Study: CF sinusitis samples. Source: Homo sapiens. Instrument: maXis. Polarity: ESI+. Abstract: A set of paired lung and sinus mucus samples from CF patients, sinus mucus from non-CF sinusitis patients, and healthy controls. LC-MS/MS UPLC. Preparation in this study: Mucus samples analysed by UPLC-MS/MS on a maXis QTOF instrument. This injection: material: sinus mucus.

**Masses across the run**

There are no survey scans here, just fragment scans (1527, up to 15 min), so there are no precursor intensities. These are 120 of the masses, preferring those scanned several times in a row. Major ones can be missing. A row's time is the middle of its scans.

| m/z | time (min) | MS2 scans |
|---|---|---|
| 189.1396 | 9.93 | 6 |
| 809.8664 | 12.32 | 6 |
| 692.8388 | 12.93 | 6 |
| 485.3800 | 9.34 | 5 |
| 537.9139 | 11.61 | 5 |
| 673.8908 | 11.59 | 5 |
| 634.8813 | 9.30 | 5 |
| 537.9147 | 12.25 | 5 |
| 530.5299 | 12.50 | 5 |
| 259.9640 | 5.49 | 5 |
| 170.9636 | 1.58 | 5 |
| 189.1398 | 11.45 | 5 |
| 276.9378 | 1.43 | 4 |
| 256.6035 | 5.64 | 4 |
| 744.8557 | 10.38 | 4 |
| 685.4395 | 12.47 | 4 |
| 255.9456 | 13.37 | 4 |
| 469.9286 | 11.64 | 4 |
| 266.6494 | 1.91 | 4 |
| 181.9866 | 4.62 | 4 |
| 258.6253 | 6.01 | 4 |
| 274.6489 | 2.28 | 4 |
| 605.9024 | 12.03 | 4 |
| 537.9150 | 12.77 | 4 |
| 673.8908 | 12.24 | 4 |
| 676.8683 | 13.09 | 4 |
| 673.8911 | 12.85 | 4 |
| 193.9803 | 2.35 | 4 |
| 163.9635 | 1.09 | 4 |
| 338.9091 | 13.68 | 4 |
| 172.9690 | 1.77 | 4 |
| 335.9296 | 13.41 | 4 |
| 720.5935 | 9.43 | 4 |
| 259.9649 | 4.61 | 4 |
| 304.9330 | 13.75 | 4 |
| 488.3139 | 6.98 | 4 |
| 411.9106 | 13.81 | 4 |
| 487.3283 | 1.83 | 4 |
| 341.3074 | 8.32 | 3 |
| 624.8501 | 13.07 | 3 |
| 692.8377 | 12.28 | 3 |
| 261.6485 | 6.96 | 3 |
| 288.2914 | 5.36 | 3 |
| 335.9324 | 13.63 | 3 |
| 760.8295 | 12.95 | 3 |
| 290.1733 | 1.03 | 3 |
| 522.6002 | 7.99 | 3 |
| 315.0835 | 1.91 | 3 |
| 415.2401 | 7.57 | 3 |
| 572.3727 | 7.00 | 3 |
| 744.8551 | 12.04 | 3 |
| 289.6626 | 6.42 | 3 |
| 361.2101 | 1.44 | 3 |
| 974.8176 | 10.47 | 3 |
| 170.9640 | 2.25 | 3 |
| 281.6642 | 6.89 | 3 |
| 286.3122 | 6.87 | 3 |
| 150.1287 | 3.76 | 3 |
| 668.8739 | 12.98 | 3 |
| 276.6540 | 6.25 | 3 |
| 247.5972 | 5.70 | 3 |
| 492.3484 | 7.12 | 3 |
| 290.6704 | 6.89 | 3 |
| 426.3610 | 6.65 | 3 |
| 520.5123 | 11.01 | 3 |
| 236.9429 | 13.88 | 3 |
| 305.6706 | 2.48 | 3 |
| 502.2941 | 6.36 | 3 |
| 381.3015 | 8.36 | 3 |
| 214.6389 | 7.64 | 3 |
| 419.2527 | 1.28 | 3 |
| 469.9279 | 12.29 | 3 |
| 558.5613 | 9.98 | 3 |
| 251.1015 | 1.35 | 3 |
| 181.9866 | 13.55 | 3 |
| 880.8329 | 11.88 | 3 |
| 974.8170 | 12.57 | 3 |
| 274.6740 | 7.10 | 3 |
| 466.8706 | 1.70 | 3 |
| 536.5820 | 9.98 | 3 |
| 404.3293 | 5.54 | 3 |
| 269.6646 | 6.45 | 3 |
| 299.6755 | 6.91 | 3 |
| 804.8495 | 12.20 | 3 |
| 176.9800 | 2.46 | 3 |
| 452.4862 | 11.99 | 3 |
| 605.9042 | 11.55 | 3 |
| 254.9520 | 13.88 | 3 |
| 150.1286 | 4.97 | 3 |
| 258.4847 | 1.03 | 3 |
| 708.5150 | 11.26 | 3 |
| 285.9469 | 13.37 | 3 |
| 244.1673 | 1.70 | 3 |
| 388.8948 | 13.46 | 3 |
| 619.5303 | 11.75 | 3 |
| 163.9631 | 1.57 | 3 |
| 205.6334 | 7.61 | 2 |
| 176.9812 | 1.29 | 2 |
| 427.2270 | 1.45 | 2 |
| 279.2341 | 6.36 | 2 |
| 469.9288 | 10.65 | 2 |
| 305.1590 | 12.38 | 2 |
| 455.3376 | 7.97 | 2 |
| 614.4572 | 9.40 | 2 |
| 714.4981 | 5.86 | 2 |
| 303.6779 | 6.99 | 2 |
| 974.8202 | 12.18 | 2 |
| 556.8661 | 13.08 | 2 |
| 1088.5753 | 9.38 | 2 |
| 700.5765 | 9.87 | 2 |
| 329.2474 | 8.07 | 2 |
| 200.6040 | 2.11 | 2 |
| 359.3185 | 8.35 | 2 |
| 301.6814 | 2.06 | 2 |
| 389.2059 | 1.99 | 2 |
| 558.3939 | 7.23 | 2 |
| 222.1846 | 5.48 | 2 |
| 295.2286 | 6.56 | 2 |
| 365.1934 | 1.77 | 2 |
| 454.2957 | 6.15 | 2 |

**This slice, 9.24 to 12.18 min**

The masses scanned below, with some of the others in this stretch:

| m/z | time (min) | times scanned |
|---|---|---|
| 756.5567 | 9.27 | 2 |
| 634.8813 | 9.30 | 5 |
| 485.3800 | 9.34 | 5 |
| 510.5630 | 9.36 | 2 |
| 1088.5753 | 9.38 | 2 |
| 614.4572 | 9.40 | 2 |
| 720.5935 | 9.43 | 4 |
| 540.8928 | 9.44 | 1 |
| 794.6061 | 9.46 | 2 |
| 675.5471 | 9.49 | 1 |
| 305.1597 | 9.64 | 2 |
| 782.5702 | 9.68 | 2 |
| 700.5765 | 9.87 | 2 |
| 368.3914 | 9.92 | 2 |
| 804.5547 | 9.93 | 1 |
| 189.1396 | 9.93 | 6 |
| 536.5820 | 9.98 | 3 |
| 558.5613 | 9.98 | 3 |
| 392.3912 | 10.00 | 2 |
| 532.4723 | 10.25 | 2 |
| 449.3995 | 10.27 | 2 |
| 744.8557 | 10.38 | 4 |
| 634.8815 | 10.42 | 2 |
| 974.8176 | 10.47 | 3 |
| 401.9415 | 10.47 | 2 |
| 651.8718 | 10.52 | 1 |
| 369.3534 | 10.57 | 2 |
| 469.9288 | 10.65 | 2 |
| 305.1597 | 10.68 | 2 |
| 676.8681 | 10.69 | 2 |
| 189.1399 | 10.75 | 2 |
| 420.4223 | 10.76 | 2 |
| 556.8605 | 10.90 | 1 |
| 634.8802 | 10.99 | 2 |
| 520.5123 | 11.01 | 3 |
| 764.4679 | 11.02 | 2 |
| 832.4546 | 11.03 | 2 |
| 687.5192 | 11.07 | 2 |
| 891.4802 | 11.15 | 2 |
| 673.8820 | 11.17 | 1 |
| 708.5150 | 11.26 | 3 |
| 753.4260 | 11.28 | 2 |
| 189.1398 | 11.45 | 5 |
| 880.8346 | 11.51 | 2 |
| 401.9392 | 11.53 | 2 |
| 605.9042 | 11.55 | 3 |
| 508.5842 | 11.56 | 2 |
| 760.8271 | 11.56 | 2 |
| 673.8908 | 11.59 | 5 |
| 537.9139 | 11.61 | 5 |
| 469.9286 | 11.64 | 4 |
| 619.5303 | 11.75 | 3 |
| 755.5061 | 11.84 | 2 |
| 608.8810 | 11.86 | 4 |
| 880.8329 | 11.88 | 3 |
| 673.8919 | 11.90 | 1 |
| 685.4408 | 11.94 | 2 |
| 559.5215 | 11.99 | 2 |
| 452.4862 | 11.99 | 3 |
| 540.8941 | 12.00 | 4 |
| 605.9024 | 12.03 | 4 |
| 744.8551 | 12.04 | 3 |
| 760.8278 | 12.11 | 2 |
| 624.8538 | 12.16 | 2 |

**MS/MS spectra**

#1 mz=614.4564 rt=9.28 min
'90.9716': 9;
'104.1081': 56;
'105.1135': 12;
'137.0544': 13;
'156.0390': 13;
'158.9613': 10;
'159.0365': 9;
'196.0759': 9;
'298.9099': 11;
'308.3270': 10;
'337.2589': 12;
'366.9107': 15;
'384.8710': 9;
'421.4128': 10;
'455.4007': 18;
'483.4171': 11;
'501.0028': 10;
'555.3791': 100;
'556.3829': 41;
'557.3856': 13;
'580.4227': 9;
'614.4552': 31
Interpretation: Tentatively the lipid LPC O-24:1 (C32H66NO6P, [M+Na]+). Estimated probability 0.65.
Peak formulas, by exact mass:
104.1081: C5H14NO+
555.3791: C29H57NaO6P+ (loss of C3H9N)
614.4552: precursor

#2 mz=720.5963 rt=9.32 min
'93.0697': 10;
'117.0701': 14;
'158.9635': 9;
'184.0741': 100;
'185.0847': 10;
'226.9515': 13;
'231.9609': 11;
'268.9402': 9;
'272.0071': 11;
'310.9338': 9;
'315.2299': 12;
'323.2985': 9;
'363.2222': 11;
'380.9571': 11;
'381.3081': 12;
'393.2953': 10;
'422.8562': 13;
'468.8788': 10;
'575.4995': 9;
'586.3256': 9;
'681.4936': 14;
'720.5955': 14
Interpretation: ether phosphatidylcholine; PC O-32:0; C40H82NO7P; [M+H]+. Sum composition; the individual chains are not resolved.
Peak formulas, by exact mass:
93.0697: C7H9+
117.0701: C9H9+
184.0741: C5H15NO4P+
185.0847: C12H11NO+•
720.5955: precursor

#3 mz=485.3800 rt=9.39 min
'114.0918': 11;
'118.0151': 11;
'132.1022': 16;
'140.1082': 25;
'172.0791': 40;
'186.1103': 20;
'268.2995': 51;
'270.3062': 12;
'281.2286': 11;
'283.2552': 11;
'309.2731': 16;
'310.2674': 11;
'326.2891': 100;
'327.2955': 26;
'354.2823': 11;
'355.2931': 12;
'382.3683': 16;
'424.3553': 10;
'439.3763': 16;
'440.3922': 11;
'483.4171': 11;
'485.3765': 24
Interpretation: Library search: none. Formula: undetermined.

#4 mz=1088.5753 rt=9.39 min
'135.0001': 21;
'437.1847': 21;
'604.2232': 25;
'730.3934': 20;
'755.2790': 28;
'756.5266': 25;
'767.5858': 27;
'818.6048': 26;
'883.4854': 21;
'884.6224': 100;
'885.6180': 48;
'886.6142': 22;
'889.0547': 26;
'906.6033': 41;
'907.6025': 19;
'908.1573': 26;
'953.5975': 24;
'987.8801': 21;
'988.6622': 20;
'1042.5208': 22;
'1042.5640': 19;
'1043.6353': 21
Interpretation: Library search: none. Formula: undetermined. Losses from the precursor: CH2O2 to 1042.5640.

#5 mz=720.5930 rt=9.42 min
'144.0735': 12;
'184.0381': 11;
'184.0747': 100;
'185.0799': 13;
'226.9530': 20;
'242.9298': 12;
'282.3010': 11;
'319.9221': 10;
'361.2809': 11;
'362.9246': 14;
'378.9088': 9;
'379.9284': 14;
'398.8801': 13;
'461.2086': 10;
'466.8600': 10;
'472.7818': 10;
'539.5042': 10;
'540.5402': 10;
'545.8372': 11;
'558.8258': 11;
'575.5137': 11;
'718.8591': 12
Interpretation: Level 3: PC O-32:0 | C40H82NO7P | [M+H]+. Only the total of carbons and double bonds is known.
Peak formulas, by exact mass:
184.0381: C4H11NO5P+
184.0747: C5H15NO4P+
539.5042: C34H67O4+
540.5402: C34H70NO3+

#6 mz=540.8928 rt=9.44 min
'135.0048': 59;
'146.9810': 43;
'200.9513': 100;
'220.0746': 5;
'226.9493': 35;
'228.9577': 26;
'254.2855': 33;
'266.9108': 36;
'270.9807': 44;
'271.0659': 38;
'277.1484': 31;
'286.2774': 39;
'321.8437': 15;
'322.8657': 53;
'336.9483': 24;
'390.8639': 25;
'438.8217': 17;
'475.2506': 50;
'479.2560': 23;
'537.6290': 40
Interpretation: Reads as inorganic or metal-containing ion. Estimated probability 0.65.

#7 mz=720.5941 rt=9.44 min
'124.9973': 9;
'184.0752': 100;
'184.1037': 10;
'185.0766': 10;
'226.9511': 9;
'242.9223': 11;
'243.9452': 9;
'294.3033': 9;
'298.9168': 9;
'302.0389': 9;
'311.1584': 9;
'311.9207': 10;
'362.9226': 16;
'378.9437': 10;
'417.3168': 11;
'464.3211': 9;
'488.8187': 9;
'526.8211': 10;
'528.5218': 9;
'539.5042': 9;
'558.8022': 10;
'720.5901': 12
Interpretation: ether phosphatidylcholine; PC O-32:0; C40H82NO7P; [M+H]+. Sum composition; the individual chains are not resolved.
Peak formulas, by exact mass:
184.0752: C5H15NO4P+
417.3168: C23H46O4P+
539.5042: C34H67O4+
720.5901: precursor

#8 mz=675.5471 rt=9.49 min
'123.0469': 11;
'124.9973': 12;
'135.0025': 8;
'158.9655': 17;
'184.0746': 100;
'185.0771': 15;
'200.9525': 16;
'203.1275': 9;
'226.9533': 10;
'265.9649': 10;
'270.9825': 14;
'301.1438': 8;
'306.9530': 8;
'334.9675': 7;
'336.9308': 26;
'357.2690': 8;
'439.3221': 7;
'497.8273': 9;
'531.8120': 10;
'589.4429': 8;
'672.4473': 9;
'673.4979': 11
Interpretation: Level 3: SM 32:1;O2 | C37H75N2O6P | [M+H]+.
Peak formulas, by exact mass:
184.0746: C5H15NO4P+
439.3221: C22H48O6P+

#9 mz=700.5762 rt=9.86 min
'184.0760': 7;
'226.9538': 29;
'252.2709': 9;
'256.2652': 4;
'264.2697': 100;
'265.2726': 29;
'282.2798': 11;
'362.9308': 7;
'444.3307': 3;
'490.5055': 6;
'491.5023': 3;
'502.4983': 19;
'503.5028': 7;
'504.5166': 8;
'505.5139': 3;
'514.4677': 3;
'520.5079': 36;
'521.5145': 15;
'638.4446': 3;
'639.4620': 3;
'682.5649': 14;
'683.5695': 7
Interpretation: Lipid: HexCer 18:1;O2/16:0 (C40H77NO8, [M+H]+). Double-bond positions are not determined.
Peak formulas, by exact mass:
252.2709: C17H34N+
256.2652: C16H34NO+
264.2697: C18H34N+
282.2798: C18H36NO+
502.4983: C34H64NO+
504.5166: C34H66NO+
682.5649: C40H76NO7+ (loss of H2O)

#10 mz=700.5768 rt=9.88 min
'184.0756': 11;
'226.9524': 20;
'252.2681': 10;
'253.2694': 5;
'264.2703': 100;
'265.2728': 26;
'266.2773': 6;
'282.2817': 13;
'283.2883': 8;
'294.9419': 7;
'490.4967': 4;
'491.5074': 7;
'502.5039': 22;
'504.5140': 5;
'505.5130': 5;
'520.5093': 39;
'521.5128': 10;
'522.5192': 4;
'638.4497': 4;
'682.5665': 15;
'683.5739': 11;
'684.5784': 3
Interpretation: [M+H]+ of HexCer 18:1;O2/16:0, C40H77NO8 (rule-based lipid annotation). Double-bond positions are not determined.
Peak formulas, by exact mass:
264.2703: C18H34N+
282.2817: C18H36NO+
504.5140: C34H66NO+
520.5093: C34H66NO2+
682.5665: C40H76NO7+ (loss of H2O)

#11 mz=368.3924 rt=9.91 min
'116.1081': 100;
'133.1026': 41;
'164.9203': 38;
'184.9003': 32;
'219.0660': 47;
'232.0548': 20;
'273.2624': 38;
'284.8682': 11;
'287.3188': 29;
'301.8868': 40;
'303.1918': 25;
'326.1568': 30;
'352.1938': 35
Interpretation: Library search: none. Formula: undetermined.

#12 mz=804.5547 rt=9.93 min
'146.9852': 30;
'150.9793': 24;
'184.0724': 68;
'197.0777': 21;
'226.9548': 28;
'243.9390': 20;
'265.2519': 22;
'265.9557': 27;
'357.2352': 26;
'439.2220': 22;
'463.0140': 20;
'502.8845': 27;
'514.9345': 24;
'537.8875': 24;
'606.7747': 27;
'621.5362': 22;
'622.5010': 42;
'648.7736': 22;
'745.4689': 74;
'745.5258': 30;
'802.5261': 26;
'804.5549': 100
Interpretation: Tentative composition C46H79NO8P+. This scan alone may not settle the call.

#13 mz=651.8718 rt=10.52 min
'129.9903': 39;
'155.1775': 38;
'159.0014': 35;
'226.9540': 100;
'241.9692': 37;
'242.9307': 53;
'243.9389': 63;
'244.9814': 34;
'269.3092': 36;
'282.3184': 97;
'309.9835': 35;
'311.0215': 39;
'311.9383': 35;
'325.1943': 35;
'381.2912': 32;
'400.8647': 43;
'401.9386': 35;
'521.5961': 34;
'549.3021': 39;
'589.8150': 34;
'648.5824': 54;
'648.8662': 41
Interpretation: Reads as inorganic or metal-containing ion. Estimated probability 0.65.

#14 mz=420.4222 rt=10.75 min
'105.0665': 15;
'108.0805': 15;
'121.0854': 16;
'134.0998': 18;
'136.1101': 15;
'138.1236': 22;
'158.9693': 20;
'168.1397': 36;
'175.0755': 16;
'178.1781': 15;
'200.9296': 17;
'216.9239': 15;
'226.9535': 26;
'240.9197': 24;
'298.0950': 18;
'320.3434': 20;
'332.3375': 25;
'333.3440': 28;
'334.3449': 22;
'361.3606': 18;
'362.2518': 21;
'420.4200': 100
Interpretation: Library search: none. Formula: undetermined.

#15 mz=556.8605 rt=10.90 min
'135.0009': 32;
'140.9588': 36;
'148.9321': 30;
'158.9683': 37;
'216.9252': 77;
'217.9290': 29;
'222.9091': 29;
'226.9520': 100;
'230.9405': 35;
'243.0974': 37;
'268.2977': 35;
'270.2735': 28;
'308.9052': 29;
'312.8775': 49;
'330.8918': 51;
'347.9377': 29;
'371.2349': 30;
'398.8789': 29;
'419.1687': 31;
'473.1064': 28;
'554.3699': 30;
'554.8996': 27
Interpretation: Reads as inorganic or metal-containing ion. Estimated probability 0.65.

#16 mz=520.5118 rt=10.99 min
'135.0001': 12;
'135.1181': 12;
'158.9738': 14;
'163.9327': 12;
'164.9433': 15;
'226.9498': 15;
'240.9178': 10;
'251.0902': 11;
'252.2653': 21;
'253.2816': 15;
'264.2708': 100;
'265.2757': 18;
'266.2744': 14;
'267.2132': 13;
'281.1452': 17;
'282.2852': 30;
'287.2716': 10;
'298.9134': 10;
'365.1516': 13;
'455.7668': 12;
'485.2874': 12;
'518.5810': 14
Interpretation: Level 3: Cer 18:1;O2/16:0 | C34H67NO3 | [M+H-H2O]+.
Peak formulas, by exact mass:
135.1181: C10H15+
264.2708: C18H34N+

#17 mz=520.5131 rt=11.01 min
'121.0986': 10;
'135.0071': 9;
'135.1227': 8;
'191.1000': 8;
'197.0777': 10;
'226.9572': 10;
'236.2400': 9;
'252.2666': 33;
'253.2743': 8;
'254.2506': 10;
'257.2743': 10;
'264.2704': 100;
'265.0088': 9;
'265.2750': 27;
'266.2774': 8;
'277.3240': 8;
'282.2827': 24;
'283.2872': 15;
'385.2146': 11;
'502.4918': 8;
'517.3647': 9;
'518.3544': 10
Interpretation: ceramide; Cer 18:1;O2/16:0; C34H67NO3; [M+H-H2O]+.
Peak formulas, by exact mass:
254.2506: C16H32NO+
264.2704: C18H34N+

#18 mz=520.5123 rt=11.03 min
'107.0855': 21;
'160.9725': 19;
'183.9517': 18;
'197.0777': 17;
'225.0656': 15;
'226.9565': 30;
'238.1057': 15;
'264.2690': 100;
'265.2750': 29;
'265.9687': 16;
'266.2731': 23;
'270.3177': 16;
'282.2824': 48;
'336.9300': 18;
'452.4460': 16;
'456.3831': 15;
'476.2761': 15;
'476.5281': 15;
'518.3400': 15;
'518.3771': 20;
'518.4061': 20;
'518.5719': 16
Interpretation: [M+H-H2O]+ of Cer 18:1;O2/16:0, C34H67NO3 (rule-based lipid annotation).
Peak formulas, by exact mass:
107.0855: C8H11+
264.2690: C18H34N+
270.3177: C18H40N+
452.4460: C29H58NO2+ (loss of C5H8)

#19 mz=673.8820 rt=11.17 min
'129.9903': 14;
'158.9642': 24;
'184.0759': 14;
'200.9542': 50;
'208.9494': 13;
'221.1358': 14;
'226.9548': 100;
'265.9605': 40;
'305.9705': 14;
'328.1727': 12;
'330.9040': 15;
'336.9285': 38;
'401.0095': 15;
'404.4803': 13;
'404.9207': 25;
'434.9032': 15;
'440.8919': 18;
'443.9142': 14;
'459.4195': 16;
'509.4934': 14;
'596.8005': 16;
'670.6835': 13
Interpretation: Reads as inorganic or metal-containing ion. Estimated probability 0.65.

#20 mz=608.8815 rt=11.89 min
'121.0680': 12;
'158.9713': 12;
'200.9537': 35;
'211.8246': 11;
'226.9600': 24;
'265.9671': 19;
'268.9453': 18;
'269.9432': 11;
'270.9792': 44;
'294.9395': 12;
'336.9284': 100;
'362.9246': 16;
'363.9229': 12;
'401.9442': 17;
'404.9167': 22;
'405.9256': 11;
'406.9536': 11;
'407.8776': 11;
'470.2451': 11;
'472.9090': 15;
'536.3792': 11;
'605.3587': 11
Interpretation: Reads as inorganic or metal-containing ion. Estimated probability 0.65.

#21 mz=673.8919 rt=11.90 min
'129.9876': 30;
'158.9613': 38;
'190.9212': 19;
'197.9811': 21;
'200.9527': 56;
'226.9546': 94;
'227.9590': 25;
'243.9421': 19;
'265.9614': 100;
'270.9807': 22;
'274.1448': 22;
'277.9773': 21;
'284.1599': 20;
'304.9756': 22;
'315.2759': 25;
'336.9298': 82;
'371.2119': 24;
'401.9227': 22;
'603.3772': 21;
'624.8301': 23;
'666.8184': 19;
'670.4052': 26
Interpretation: Reads as inorganic or metal-containing ion. Estimated probability 0.65.

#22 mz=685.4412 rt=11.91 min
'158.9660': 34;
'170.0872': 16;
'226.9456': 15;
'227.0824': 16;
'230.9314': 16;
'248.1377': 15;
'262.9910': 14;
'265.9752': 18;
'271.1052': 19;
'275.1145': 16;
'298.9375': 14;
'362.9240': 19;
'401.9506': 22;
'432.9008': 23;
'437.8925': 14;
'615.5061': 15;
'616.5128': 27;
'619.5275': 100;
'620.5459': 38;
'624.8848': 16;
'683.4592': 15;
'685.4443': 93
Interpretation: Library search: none. Formula: undetermined.

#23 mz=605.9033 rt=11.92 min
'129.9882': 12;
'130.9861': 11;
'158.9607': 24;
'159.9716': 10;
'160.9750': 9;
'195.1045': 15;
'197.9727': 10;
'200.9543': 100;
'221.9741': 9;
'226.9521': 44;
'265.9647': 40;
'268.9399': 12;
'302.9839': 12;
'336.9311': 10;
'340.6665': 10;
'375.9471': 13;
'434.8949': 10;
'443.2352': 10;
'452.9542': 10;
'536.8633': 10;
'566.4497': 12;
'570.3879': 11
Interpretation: Reads as inorganic or metal-containing ion. Estimated probability 0.65.

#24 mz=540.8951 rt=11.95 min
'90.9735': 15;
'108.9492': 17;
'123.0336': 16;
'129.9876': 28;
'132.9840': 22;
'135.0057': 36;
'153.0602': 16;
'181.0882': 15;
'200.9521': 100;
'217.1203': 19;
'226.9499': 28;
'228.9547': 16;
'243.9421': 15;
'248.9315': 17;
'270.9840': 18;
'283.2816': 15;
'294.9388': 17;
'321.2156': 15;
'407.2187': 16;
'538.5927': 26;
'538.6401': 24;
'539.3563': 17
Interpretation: Reads as inorganic or metal-containing ion. Estimated probability 0.65.

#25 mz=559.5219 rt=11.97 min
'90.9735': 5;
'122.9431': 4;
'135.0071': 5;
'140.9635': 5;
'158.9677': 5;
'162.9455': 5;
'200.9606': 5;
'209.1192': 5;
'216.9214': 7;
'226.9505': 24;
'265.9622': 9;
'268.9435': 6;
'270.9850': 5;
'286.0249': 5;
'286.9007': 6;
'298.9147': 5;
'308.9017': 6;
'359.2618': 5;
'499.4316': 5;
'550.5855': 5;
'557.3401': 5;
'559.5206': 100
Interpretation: Reads as inorganic or metal-containing ion. Estimated probability 0.65.

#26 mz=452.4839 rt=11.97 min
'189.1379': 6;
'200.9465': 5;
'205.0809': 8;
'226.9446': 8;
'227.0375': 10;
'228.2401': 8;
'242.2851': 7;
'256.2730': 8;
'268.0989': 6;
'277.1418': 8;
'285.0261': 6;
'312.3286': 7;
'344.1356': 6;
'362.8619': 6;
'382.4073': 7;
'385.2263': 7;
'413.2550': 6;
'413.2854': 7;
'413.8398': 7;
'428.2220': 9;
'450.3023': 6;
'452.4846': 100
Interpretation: Tentative composition C30H62NO+. This scan alone may not settle the call.

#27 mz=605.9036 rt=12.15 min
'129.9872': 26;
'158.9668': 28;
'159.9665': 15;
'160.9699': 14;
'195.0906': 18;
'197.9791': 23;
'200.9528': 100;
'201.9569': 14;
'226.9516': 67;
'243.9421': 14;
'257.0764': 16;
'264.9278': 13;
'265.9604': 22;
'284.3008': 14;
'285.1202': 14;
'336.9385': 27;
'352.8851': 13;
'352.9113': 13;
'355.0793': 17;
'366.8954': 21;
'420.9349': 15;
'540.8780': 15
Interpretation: Reads as inorganic or metal-containing ion. Estimated probability 0.65.

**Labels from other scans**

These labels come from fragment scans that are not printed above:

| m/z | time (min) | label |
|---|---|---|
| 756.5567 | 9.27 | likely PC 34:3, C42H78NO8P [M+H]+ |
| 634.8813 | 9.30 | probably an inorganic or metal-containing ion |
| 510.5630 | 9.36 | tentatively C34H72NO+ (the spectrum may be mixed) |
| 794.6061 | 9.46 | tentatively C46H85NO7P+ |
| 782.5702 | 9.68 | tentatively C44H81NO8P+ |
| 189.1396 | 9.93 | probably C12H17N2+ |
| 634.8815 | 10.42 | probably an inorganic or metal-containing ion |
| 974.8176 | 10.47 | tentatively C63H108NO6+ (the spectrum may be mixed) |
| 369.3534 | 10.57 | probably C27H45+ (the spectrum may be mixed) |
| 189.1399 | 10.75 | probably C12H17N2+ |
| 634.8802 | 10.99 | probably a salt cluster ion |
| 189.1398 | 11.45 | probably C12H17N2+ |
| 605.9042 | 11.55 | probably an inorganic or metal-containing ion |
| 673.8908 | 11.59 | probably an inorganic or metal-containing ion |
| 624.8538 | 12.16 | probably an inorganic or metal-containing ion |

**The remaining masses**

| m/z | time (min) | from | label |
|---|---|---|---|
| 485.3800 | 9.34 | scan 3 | unknown |
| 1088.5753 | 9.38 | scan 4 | unknown |
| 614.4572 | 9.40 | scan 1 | tentatively LPC O-24:1, C32H66NO6P [M+Na]+ |
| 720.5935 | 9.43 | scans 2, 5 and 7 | PC O-32:0, C40H82NO7P [M+H]+ |
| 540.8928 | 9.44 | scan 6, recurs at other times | probably an inorganic or metal-containing ion (perhaps background, or a peak's tail) |
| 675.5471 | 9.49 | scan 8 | SM 32:1;O2, C37H75N2O6P [M+H]+ |
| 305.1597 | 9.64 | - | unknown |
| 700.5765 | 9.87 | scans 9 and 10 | HexCer 18:1;O2/16:0, C40H77NO8 [M+H]+ |
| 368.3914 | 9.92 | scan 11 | unknown |
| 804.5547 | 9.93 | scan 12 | tentatively C46H79NO8P+ |
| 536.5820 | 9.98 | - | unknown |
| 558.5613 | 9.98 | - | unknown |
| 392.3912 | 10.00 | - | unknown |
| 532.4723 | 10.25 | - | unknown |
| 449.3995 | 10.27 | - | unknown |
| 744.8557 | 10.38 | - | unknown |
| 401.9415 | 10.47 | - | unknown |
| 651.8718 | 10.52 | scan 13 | probably an inorganic or metal-containing ion |
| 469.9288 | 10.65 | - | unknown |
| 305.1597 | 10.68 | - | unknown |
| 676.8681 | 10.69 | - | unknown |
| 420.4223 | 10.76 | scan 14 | unknown |
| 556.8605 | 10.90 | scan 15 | probably an inorganic or metal-containing ion |
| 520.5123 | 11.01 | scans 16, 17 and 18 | Cer 18:1;O2/16:0, C34H67NO3 [M+H-H2O]+ |
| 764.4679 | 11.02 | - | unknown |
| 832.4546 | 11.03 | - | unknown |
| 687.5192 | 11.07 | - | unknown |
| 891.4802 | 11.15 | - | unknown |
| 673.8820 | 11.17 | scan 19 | probably an inorganic or metal-containing ion |
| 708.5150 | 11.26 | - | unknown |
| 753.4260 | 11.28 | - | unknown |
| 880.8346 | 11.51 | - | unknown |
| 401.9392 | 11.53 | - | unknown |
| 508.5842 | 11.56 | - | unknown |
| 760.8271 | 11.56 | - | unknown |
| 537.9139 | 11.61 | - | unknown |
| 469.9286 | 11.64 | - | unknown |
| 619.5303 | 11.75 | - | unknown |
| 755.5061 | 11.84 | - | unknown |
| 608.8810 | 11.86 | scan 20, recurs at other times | probably an inorganic or metal-containing ion (perhaps background, or a peak's tail) |
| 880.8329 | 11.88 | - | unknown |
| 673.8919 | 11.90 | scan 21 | probably an inorganic or metal-containing ion |
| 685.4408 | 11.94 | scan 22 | unknown |
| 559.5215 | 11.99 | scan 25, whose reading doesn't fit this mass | unknown |
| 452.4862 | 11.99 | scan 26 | tentatively C30H62NO+ |
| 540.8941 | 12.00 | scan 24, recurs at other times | probably an inorganic or metal-containing ion (perhaps background, or a peak's tail) |
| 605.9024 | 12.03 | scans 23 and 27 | probably an inorganic or metal-containing ion |
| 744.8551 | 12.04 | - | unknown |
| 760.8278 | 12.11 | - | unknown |